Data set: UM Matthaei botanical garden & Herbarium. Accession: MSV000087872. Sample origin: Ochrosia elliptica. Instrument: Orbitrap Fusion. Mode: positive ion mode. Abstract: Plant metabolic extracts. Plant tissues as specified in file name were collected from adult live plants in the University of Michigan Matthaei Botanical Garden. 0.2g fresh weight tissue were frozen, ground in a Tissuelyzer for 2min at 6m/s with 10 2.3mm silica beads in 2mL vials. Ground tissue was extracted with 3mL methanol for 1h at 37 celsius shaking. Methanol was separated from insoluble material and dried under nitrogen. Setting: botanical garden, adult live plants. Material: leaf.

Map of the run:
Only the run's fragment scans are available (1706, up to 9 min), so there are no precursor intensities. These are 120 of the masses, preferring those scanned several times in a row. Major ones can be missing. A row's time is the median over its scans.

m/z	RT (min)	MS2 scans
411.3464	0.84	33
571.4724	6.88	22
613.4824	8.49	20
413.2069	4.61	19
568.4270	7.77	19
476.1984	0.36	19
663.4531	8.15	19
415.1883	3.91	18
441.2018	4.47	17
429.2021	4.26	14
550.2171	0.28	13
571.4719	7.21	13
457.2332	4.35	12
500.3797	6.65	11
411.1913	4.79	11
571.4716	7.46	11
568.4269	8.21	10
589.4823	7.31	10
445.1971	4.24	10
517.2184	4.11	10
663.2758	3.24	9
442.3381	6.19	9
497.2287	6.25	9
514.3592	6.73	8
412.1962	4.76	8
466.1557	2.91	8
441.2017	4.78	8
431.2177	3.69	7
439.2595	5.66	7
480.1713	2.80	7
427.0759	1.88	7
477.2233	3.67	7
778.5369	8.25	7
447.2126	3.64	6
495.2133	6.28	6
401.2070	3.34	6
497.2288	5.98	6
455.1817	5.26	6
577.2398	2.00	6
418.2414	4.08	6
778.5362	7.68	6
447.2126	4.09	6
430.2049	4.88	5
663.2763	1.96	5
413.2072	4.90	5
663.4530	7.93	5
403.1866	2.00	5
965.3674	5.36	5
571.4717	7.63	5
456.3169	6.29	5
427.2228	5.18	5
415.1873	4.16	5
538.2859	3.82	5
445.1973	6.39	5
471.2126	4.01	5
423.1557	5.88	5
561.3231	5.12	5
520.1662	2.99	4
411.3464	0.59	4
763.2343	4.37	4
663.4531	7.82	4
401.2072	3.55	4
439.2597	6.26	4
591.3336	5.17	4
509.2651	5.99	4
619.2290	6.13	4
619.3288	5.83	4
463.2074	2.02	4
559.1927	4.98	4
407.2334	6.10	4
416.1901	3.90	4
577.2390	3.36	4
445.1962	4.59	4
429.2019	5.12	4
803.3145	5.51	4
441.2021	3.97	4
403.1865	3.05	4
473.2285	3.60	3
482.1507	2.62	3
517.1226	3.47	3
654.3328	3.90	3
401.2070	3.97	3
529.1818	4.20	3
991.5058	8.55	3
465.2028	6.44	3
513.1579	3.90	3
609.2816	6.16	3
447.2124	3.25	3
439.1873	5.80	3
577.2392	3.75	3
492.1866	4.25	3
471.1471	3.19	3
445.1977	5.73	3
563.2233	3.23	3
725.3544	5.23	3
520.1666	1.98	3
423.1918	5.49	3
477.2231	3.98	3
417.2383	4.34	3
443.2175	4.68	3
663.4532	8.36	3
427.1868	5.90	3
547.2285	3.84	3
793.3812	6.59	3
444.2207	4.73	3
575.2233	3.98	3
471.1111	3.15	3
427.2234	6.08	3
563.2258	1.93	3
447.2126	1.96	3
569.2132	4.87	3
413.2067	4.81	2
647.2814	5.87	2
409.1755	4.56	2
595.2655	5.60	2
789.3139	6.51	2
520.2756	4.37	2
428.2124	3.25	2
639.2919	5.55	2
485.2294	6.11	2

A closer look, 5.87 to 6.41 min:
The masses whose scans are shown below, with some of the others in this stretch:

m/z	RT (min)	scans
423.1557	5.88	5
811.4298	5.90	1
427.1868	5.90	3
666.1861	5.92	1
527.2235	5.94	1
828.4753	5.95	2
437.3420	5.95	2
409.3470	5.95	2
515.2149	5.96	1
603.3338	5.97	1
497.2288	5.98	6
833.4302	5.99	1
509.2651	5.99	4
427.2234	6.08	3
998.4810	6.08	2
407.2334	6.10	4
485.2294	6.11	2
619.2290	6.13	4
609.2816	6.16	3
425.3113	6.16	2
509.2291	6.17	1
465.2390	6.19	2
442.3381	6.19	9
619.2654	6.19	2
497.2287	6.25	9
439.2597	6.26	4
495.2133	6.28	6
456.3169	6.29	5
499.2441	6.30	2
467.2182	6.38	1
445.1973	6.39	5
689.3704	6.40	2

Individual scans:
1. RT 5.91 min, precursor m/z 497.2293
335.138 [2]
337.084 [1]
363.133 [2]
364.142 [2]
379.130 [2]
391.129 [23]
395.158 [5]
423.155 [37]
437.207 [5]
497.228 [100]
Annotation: Best ion formula, uncertain: C27H33N2O7+. Confidence 0.51.
Peaks: m/z 497.228 precursor | m/z 437.207 C25H29N2O5+ (loss of C2H4O2) | m/z 423.155 C23H23N2O6+ (loss of C4H10O) | m/z 379.130 C21H19N2O5+ | m/z 363.133 C21H19N2O4+

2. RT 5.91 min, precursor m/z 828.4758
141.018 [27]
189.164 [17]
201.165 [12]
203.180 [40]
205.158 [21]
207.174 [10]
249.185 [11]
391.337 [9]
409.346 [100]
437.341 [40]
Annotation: Tentatively Spinasaponin B, CC1(C)CCC2(C(=O)O)CCC3(C)C(=CCC4C5(C)CCC(OC6OC(C(=O)O)C(O)C(OC7OC(CO)C(O)C(O)C7O)C6O)C(C)(CO)C5CCC43C)C2C1 or a related isomer (C42H66O15, [M+NH4]+). Confidence 0.62. Class: Prenol lipids.
Peaks: m/z 437.341 C30H45O2+ | m/z 409.346 C29H45O+ | m/z 391.337 C29H43+ | m/z 249.185 C16H25O2+ | m/z 207.174 C14H23O+ | m/z 205.158 C14H21O+ | m/z 203.180 C15H23+ | m/z 201.165 C15H21+ | m/z 189.164 C14H21+ | m/z 141.018 C6H5O4+

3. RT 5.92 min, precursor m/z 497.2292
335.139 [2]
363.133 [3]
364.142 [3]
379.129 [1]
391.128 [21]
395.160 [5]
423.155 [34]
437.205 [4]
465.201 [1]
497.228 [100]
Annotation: Best ion formula, uncertain: C27H33N2O7+. Confidence 0.51.
Peaks: m/z 497.228 precursor | m/z 465.201 C26H29N2O6+ (loss of CH4O) | m/z 437.205 C25H29N2O5+ (loss of C2H4O2) | m/z 423.155 C23H23N2O6+ (loss of C4H10O) | m/z 395.160 C22H23N2O5+ | m/z 379.129 C21H19N2O5+ | m/z 363.133 C21H19N2O4+ | m/z 335.139 C20H19N2O3+

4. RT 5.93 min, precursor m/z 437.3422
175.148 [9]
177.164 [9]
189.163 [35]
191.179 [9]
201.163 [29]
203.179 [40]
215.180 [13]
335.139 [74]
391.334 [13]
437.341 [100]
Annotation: The ion is C30H45O2+. Confidence 1.00. Class: Prenol lipids.
Peaks: m/z 437.341 precursor | m/z 391.334 C29H43+ (loss of CH2O2) | m/z 215.180 C16H23+ | m/z 203.179 C15H23+ | m/z 201.163 C15H21+ | m/z 191.179 C14H23+ | m/z 189.163 C14H21+ | m/z 177.164 C13H21+ | m/z 175.148 C13H19+

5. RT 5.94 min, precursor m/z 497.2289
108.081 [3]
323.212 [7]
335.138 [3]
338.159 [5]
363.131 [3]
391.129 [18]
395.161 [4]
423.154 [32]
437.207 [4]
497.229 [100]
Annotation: Best ion formula, uncertain: C27H33N2O7+. Confidence 0.51.
Peaks: m/z 497.229 precursor | m/z 437.207 C25H29N2O5+ (loss of C2H4O2) | m/z 423.154 C23H23N2O6+ (loss of C4H10O) | m/z 395.161 C22H23N2O5+ | m/z 338.159 C17H24NO6+ | m/z 335.138 C20H19N2O3+ | m/z 323.212 C21H27N2O+ | m/z 108.081 C7H10N+

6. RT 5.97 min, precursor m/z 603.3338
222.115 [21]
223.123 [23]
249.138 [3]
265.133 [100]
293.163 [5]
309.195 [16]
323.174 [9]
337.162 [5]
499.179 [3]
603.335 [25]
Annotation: Tentative formulas, best first: C25H51N2O14+ 0.10.

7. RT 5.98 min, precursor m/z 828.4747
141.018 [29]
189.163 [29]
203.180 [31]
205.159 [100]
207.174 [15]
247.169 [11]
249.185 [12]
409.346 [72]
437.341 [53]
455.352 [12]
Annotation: Tentatively Spinasaponin B, CC1(C)CCC2(C(=O)O)CCC3(C)C(=CCC4C5(C)CCC(OC6OC(C(=O)O)C(O)C(OC7OC(CO)C(O)C(O)C7O)C6O)C(C)(CO)C5CCC43C)C2C1 or a related isomer (C42H66O15, [M+NH4]+). Confidence 0.62. Class: Prenol lipids.
Peaks: m/z 455.352 C30H47O3+ | m/z 437.341 C30H45O2+ | m/z 409.346 C29H45O+ | m/z 249.185 C16H25O2+ | m/z 247.169 C16H23O2+ | m/z 207.174 C14H23O+ | m/z 205.159 C14H21O+ | m/z 203.180 C15H23+ | m/z 189.163 C14H21+ | m/z 141.018 C6H5O4+

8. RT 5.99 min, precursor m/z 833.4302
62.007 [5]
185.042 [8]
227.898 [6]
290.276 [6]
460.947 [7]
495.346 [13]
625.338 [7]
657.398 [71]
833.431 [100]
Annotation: Appears at about the same time as scan 2, and the two masses fit one molecule, C42H66O15, as [M+NH4]+ there and [M+Na]+ here. From this scan alone: [M+Na]+ of C42H66O15: Ilexoside xlviii, CC1(C)CCC2(C(=O)OC3OC(CO)C(O)C(O)C3O)CCC3(C)C(=CCC4C5(C)CCC(OC6OC(C(=O)O)C(O)C(O)C6O)C(C)(CO)C5CCC43C)C2C1, or an isomer much like it. Confidence 0.95. Class: Prenol lipids.
Peaks: m/z 833.431 precursor | m/z 657.398 C36H58NaO9+ | m/z 625.338 C34H50NaO9+ | m/z 185.042 C6H10NaO5+
Structure candidates for C42H66O15 [M+Na]+, most likely first: Ilexoside xlviii, CC1(C)CCC2(C(=O)OC3OC(CO)C(O)C(O)C3O)CCC3(C)C(=CCC4C5(C)CCC(OC6OC(C(=O)O)C(O)C(O)C6O)C(C)(CO)C5CCC43C)C2C1: 10% | Cynarasaponin C, CC1CCC2(C(=O)OC3OC(CO)C(O)C(O)C3O)CCC3(C)C(=CCC4C5(C)CCC(OC6OC(C(=O)O)C(O)C(O)C6O)C(C)(CO)C5CCC43C)C2C1C: 4% | none of these: 86%

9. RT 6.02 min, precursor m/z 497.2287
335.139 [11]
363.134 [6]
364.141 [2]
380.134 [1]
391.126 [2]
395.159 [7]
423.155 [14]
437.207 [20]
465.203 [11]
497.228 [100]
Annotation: Best ion formula, uncertain: C27H33N2O7+. Confidence 0.51.
Peaks: m/z 497.228 precursor | m/z 465.203 C26H29N2O6+ (loss of CH4O) | m/z 437.207 C25H29N2O5+ (loss of C2H4O2) | m/z 423.155 C23H23N2O6+ (loss of C4H10O) | m/z 395.159 C22H23N2O5+ | m/z 364.141 C18H22NO7+ | m/z 363.134 C21H19N2O4+ | m/z 335.139 C20H19N2O3+

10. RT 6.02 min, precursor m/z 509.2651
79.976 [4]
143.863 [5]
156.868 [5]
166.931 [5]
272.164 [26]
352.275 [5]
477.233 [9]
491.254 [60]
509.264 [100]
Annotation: Precursor loses H2O to 491.254. Tentative formulas, best first: C29H37N2O6+ 0.91. The first would be C29H36N2O6 as [M+H]+. Under C29H37N2O6+: fragments: 491.254 C29H35N2O5+, 272.164 C17H22NO2+.

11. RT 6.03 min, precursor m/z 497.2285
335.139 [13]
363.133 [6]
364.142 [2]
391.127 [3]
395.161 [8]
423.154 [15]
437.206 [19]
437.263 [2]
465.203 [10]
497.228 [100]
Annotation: Best ion formula, uncertain: C27H33N2O7+. Confidence 0.51.
Peaks: m/z 497.228 precursor | m/z 465.203 C26H29N2O6+ (loss of CH4O) | m/z 437.206 C25H29N2O5+ (loss of C2H4O2) | m/z 423.154 C23H23N2O6+ (loss of C4H10O) | m/z 395.161 C22H23N2O5+ | m/z 363.133 C21H19N2O4+ | m/z 335.139 C20H19N2O3+

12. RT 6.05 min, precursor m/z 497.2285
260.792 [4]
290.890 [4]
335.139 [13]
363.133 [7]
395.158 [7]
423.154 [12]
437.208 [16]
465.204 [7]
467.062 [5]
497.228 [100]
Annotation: Best ion formula, uncertain: C27H33N2O7+. Confidence 0.51.
Peaks: m/z 497.228 precursor | m/z 465.204 C26H29N2O6+ (loss of CH4O) | m/z 437.208 C25H29N2O5+ (loss of C2H4O2) | m/z 423.154 C23H23N2O6+ (loss of C4H10O) | m/z 363.133 C21H19N2O4+ | m/z 335.139 C20H19N2O3+

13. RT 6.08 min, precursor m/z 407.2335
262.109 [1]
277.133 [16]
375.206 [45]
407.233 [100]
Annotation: Best ion formula, uncertain: C25H31N2O3+. Confidence 0.59.
Peaks: m/z 407.233 precursor | m/z 375.206 C24H27N2O2+ (loss of CH4O) | m/z 277.133 C18H17N2O+

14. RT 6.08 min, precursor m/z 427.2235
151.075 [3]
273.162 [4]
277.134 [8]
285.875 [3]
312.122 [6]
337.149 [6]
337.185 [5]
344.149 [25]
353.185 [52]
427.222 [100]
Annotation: Tentative formulas, best first: C24H31N2O5+ 0.29.

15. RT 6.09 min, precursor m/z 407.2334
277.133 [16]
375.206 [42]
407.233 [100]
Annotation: Best ion formula, uncertain: C25H31N2O3+. Confidence 0.59.
Peaks: m/z 407.233 precursor | m/z 375.206 C24H27N2O2+ (loss of CH4O) | m/z 277.133 C18H17N2O+

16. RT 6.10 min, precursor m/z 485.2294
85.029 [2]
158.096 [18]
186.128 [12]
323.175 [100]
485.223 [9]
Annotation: Best ion formula, uncertain: C26H33N2O7+. Confidence 0.60.
Peaks: m/z 485.223 precursor | m/z 323.175 C20H23N2O2+ | m/z 186.128 C13H16N+ | m/z 158.096 C11H12N+

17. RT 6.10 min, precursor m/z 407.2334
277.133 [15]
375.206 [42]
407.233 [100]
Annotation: Best ion formula, uncertain: C25H31N2O3+. Confidence 0.59.
Peaks: m/z 407.233 precursor | m/z 375.206 C24H27N2O2+ (loss of CH4O) | m/z 277.133 C18H17N2O+

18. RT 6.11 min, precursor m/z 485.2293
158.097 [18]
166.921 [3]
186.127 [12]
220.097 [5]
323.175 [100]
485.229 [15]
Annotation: Best ion formula, uncertain: C26H33N2O7+. Confidence 0.60.
Peaks: m/z 485.229 precursor | m/z 323.175 C20H23N2O2+ | m/z 220.097 C12H14NO3+ | m/z 186.127 C13H16N+ | m/z 158.097 C11H12N+

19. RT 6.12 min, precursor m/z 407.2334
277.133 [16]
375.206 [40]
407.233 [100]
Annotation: Best ion formula, uncertain: C25H31N2O3+. Confidence 0.59.
Peaks: m/z 407.233 precursor | m/z 375.206 C24H27N2O2+ (loss of CH4O) | m/z 277.133 C18H17N2O+

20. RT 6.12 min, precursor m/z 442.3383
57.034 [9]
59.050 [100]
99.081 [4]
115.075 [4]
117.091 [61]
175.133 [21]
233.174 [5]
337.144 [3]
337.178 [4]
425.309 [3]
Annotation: [M+NH4]+ of C21H44O8, probably PPG (7), CC(O)COC(C)COC(C)COC(C)COC(C)COC(C)COC(C)CO. Confidence 0.86. Class: Organooxygen compounds.
Peaks: m/z 233.174 C12H25O4+ | m/z 175.133 C9H19O3+ | m/z 117.091 C6H13O2+ | m/z 115.075 C6H11O2+ | m/z 59.050 C3H7O+ | m/z 57.034 C3H5O+
Structure candidates for C21H44O8 [M+NH4]+, most likely first: PPG (7), CC(O)COC(C)COC(C)COC(C)COC(C)COC(C)COC(C)CO: 86% | CC(O)COCC(C)OCC(C)OCC(C)OCC(C)OCC(C)OCC(C)O: 3% | none of these: 11%

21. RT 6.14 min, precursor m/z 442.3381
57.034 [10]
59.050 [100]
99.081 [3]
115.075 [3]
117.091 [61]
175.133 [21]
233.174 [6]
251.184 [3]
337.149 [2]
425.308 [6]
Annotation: [M+NH4]+ of C21H44O8, probably PPG (7), CC(O)COC(C)COC(C)COC(C)COC(C)COC(C)COC(C)CO. Confidence 0.86. Class: Organooxygen compounds.
Peaks: m/z 233.174 C12H25O4+ | m/z 175.133 C9H19O3+ | m/z 117.091 C6H13O2+ | m/z 59.050 C3H7O+ | m/z 57.034 C3H5O+
Structure candidates for C21H44O8 [M+NH4]+, most likely first: PPG (7), CC(O)COC(C)COC(C)COC(C)COC(C)COC(C)COC(C)CO: 86% | CC(O)COCC(C)OCC(C)OCC(C)OCC(C)OCC(C)OCC(C)O: 3% | none of these: 11%

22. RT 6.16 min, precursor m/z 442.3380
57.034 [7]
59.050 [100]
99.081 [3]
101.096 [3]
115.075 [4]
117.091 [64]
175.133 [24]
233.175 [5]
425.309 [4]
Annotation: [M+NH4]+ of C21H44O8, probably PPG (7), CC(O)COC(C)COC(C)COC(C)COC(C)COC(C)COC(C)CO. Confidence 0.86. Class: Organooxygen compounds.
Peaks: m/z 425.309 C21H45O8+ (loss of NH3) | m/z 233.175 C12H25O4+ | m/z 175.133 C9H19O3+ | m/z 117.091 C6H13O2+ | m/z 59.050 C3H7O+ | m/z 57.034 C3H5O+
Structure candidates for C21H44O8 [M+NH4]+, most likely first: PPG (7), CC(O)COC(C)COC(C)COC(C)COC(C)COC(C)COC(C)CO: 86% | CC(O)COCC(C)OCC(C)OCC(C)OCC(C)OCC(C)OCC(C)O: 3% | none of these: 11%

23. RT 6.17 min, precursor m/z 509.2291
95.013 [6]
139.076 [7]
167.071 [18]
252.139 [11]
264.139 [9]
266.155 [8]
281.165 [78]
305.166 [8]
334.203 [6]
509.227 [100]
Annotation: Fragments with one fitting formula: 167.071 C9H11O3+, 139.076 C8H11O2+, 95.013 C5H3O2+.

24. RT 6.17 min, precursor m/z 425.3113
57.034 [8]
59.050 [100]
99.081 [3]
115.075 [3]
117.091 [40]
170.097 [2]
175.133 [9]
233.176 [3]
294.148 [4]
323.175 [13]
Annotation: Appears at about the same time as scan 20, and together they fit one molecule, C21H44O8, as [M+NH4]+ there and [M+H]+ here. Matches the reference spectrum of PPG (7). Formula C21H44O8, ion [M+H]+, structure CC(O)COC(C)COC(C)COC(C)COC(C)COC(C)COC(C)CO. Compound class: Organooxygen compounds.
Peaks: m/z 233.176 C12H25O4+ | m/z 175.133 C9H19O3+ | m/z 117.091 C6H13O2+ | m/z 115.075 C6H11O2+ | m/z 99.081 C6H11O+ | m/z 59.050 C3H7O+ | m/z 57.034 C3H5O+

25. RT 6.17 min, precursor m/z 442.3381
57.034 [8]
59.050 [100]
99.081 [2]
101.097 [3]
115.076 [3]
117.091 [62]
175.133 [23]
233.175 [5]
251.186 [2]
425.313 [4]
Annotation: [M+NH4]+ of C21H44O8, probably PPG (7), CC(O)COC(C)COC(C)COC(C)COC(C)COC(C)COC(C)CO. Confidence 0.86.
Peaks: m/z 425.313 C21H45O8+ (loss of NH3) | m/z 233.175 C12H25O4+ | m/z 175.133 C9H19O3+ | m/z 117.091 C6H13O2+ | m/z 59.050 C3H7O+ | m/z 57.034 C3H5O+
Structure candidates for C21H44O8 [M+NH4]+, most likely first: PPG (7), CC(O)COC(C)COC(C)COC(C)COC(C)COC(C)COC(C)CO: 86% | CC(O)COCC(C)OCC(C)OCC(C)OCC(C)OCC(C)OCC(C)O: 3% | none of these: 11%

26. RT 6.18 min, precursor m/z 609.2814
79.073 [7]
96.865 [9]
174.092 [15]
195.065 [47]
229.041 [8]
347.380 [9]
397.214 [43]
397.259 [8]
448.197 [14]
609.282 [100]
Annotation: Tentatively Reserpine, COC(=O)C1C2CC3c4[nH]c5cc(OC)ccc5c4CCN3CC2CC(OC(=O)c2cc(OC)c(OC)c(OC)c2)C1OC (C33H40N2O9, [M+H]+). Confidence 0.68.
Peaks: m/z 609.282 precursor | m/z 448.197 C23H30NO8+ | m/z 397.214 C23H29N2O4+ | m/z 195.065 C10H11O4+ | m/z 174.092 C11H12NO+
Structure candidates for C33H40N2O9 [M+H]+, most likely first: Reserpine, COC(=O)C1C2CC3c4[nH]c5cc(OC)ccc5c4CCN3CC2CC(OC(=O)c2cc(OC)c(OC)c(OC)c2)C1OC: 68% | Methoserpidine, COC(=O)C1C2CC3c4[nH]c5ccc(OC)cc5c4CCN3CC2CC(OC(=O)c2cc(OC)c(OC)c(OC)c2)C1OC: 7% | none of these: 25%

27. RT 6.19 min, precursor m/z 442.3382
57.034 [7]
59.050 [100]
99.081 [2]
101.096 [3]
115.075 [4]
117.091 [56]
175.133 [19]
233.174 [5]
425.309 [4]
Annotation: [M+NH4]+ of C21H44O8, probably PPG (7), CC(O)COC(C)COC(C)COC(C)COC(C)COC(C)COC(C)CO. Confidence 0.86. Class: Organooxygen compounds.
Peaks: m/z 233.174 C12H25O4+ | m/z 175.133 C9H19O3+ | m/z 117.091 C6H13O2+ | m/z 59.050 C3H7O+ | m/z 57.034 C3H5O+
Structure candidates for C21H44O8 [M+NH4]+, most likely first: PPG (7), CC(O)COC(C)COC(C)COC(C)COC(C)COC(C)COC(C)CO: 86% | CC(O)COCC(C)OCC(C)OCC(C)OCC(C)OCC(C)OCC(C)O: 3% | none of these: 11%

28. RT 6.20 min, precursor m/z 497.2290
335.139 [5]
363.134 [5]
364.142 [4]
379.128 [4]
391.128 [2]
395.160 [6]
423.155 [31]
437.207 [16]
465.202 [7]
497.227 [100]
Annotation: Best ion formula, uncertain: C27H33N2O7+. Confidence 0.51.
Peaks: m/z 497.227 precursor | m/z 465.202 C26H29N2O6+ (loss of CH4O) | m/z 437.207 C25H29N2O5+ (loss of C2H4O2) | m/z 423.155 C23H23N2O6+ (loss of C4H10O) | m/z 395.160 C22H23N2O5+ | m/z 379.128 C21H19N2O5+ | m/z 364.142 C21H20N2O4+• | m/z 363.134 C21H19N2O4+ | m/z 335.139 C20H19N2O3+

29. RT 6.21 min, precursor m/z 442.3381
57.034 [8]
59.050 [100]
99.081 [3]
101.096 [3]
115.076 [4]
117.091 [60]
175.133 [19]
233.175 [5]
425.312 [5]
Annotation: [M+NH4]+ of C21H44O8, probably PPG (7), CC(O)COC(C)COC(C)COC(C)COC(C)COC(C)COC(C)CO. Confidence 0.86. Class: Organooxygen compounds.
Peaks: m/z 425.312 C21H45O8+ (loss of NH3) | m/z 233.175 C12H25O4+ | m/z 175.133 C9H19O3+ | m/z 117.091 C6H13O2+ | m/z 59.050 C3H7O+ | m/z 57.034 C3H5O+
Structure candidates for C21H44O8 [M+NH4]+, most likely first: PPG (7), CC(O)COC(C)COC(C)COC(C)COC(C)COC(C)COC(C)CO: 86% | CC(O)COCC(C)OCC(C)OCC(C)OCC(C)OCC(C)OCC(C)O: 3% | none of these: 11%

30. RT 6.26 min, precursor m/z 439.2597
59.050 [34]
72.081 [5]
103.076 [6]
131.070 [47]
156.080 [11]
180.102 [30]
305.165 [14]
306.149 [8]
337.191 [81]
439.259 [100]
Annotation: Likely formula C26H34N2O4 ([M+H]+, ion C26H35N2O4+). Confidence 0.86.
Peaks: m/z 439.259 precursor | m/z 337.191 C21H25N2O2+ | m/z 306.149 C20H20NO2+ | m/z 305.165 C20H21N2O+ | m/z 180.102 C10H14NO2+ | m/z 156.080 C11H10N+ | m/z 131.070 C6H11O3+ | m/z 103.076 C5H11O2+ | m/z 72.081 C4H10N+ | m/z 59.050 C3H7O+

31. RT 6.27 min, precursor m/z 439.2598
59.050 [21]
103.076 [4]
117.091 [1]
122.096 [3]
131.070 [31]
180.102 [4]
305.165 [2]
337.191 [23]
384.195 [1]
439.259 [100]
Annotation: Likely formula C26H34N2O4 ([M+H]+, ion C26H35N2O4+). Confidence 0.86.
Peaks: m/z 439.259 precursor | m/z 337.191 C21H25N2O2+ | m/z 305.165 C20H21N2O+ | m/z 180.102 C10H14NO2+ | m/z 131.070 C6H11O3+ | m/z 122.096 C8H12N+ | m/z 117.091 C6H13O2+ | m/z 103.076 C5H11O2+ | m/z 59.050 C3H7O+

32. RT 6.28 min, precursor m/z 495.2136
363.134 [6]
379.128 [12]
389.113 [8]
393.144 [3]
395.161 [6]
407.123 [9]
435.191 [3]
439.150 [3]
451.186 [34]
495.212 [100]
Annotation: Best ion formula, uncertain: C27H36KO6+. This ion alone may not settle the call.

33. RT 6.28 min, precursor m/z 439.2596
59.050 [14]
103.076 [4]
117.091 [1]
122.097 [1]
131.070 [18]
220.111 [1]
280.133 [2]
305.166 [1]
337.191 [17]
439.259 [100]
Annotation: Likely formula C26H34N2O4 ([M+H]+, ion C26H35N2O4+). Confidence 0.85.
Peaks: m/z 439.259 precursor | m/z 337.191 C21H25N2O2+ | m/z 305.166 C20H21N2O+ | m/z 280.133 C18H18NO2+ | m/z 131.070 C6H11O3+ | m/z 122.097 C8H12N+ | m/z 117.091 C6H13O2+ | m/z 103.076 C5H11O2+ | m/z 59.050 C3H7O+

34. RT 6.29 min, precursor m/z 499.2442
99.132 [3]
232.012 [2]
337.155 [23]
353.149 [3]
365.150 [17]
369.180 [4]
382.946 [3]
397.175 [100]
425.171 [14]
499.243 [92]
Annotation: Likely formula C27H34N2O7 ([M+H]+, ion C27H35N2O7+). Confidence 0.73.
Peaks: m/z 499.243 precursor | m/z 425.171 C23H25N2O6+ (loss of C4H10O) | m/z 397.175 C22H25N2O5+ | m/z 369.180 C21H25N2O4+ | m/z 365.150 C21H21N2O4+ | m/z 337.155 C20H21N2O3+

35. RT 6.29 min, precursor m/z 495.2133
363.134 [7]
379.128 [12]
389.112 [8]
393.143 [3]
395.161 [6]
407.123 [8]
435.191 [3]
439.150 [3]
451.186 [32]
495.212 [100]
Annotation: Tentative formulas, best first: C27H31N2O7+ 0.36.

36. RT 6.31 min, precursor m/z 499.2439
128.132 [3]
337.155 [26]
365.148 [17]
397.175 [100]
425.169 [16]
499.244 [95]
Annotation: Likely formula C27H34N2O7 ([M+H]+, ion C27H35N2O7+). Confidence 0.73.
Peaks: m/z 499.244 precursor | m/z 397.175 C22H25N2O5+ | m/z 365.148 C21H21N2O4+ | m/z 337.155 C20H21N2O3+

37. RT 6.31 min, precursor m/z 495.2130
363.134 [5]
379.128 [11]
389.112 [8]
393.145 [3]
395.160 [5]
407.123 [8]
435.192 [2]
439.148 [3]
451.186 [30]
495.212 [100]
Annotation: Tentative formulas, best first: C27H31N2O7+ 0.30.

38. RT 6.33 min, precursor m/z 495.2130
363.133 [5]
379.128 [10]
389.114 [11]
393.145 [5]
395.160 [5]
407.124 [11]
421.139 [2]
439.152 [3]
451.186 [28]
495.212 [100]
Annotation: Precursor loses C4H8 to 439.152. Tentative formulas, best first: C27H31N2O7+ 0.39.

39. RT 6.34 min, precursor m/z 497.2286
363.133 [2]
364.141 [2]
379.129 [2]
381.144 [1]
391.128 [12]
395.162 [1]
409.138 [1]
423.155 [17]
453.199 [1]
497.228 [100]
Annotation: Best ion formula, uncertain: C27H33N2O7+. Confidence 0.51.
Peaks: m/z 497.228 precursor | m/z 423.155 C23H23N2O6+ (loss of C4H10O) | m/z 409.138 C22H21N2O6+ (loss of C5H12O) | m/z 379.129 C21H19N2O5+ | m/z 364.141 C18H22NO7+ | m/z 363.133 C21H19N2O4+

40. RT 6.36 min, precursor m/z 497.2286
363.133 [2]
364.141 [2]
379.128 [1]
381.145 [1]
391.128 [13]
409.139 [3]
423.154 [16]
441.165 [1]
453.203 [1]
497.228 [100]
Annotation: Best ion formula, uncertain: C27H33N2O7+. Confidence 0.51.
Peaks: m/z 497.228 precursor | m/z 453.203 C25H29N2O6+ (loss of C2H4O) | m/z 441.165 C23H25N2O7+ (loss of C4H8) | m/z 423.154 C23H23N2O6+ (loss of C4H10O) | m/z 409.139 C22H21N2O6+ (loss of C5H12O) | m/z 381.145 C21H21N2O5+ | m/z 379.128 C21H19N2O5+ | m/z 363.133 C21H19N2O4+

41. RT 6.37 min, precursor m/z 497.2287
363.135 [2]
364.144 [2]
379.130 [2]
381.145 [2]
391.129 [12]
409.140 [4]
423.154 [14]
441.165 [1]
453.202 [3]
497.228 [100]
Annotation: Best ion formula, uncertain: C27H33N2O7+. Confidence 0.51.
Peaks: m/z 497.228 precursor | m/z 453.202 C25H29N2O6+ (loss of C2H4O) | m/z 441.165 C23H25N2O7+ (loss of C4H8) | m/z 423.154 C23H23N2O6+ (loss of C4H10O) | m/z 409.140 C22H21N2O6+ (loss of C5H12O) | m/z 381.145 C21H21N2O5+ | m/z 379.130 C21H19N2O5+ | m/z 364.144 C21H20N2O4+• | m/z 363.135 C21H19N2O4+

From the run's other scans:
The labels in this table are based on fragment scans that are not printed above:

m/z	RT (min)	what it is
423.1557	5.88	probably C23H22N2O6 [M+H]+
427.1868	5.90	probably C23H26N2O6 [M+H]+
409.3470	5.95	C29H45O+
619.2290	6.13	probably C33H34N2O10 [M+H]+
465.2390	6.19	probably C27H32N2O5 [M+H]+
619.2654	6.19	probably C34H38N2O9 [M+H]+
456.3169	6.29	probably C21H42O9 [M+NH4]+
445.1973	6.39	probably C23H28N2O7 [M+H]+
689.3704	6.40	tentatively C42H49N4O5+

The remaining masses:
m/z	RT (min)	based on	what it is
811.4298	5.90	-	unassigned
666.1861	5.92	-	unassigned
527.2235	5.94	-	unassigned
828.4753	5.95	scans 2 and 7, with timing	tentatively Spinasaponin B or an isomer, C42H66O15 [M+NH4]+, though it may just be [M+NH4]+ of the molecule that gives 833.4302 (Ilexoside xlviii or an isomer)
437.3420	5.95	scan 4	C30H45O2+
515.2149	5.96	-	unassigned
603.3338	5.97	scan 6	unassigned
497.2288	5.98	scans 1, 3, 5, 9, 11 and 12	tentatively C27H33N2O7+
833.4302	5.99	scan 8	Ilexoside xlviii or an isomer, C42H66O15 [M+Na]+
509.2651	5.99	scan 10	unassigned
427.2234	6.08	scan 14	unassigned
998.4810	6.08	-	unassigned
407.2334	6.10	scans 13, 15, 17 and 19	tentatively C25H31N2O3+
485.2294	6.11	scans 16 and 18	tentatively C26H33N2O7+
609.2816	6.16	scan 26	tentatively Reserpine, C33H40N2O9 [M+H]+, often an added standard
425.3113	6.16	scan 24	putatively PPG (7), C21H44O8 [M+H]+, usually a lab contaminant
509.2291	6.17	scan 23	unassigned
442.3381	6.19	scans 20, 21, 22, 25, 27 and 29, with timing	probably [M+NH4]+ of the molecule that gives 425.3113 (putatively PPG (7)), usually a lab contaminant
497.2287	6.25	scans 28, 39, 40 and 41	tentatively C27H33N2O7+
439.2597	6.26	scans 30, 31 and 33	probably C26H34N2O4 [M+H]+
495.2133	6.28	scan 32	tentatively C27H36KO6+
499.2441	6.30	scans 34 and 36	probably C27H34N2O7 [M+H]+
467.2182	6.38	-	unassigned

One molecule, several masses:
- At 6.16 min, 2 masses probably come from one molecule, putatively PPG (7) (C21H44O8), usually a lab contaminant: 425.3113 [M+H]+ and 442.3381 [M+NH4]+.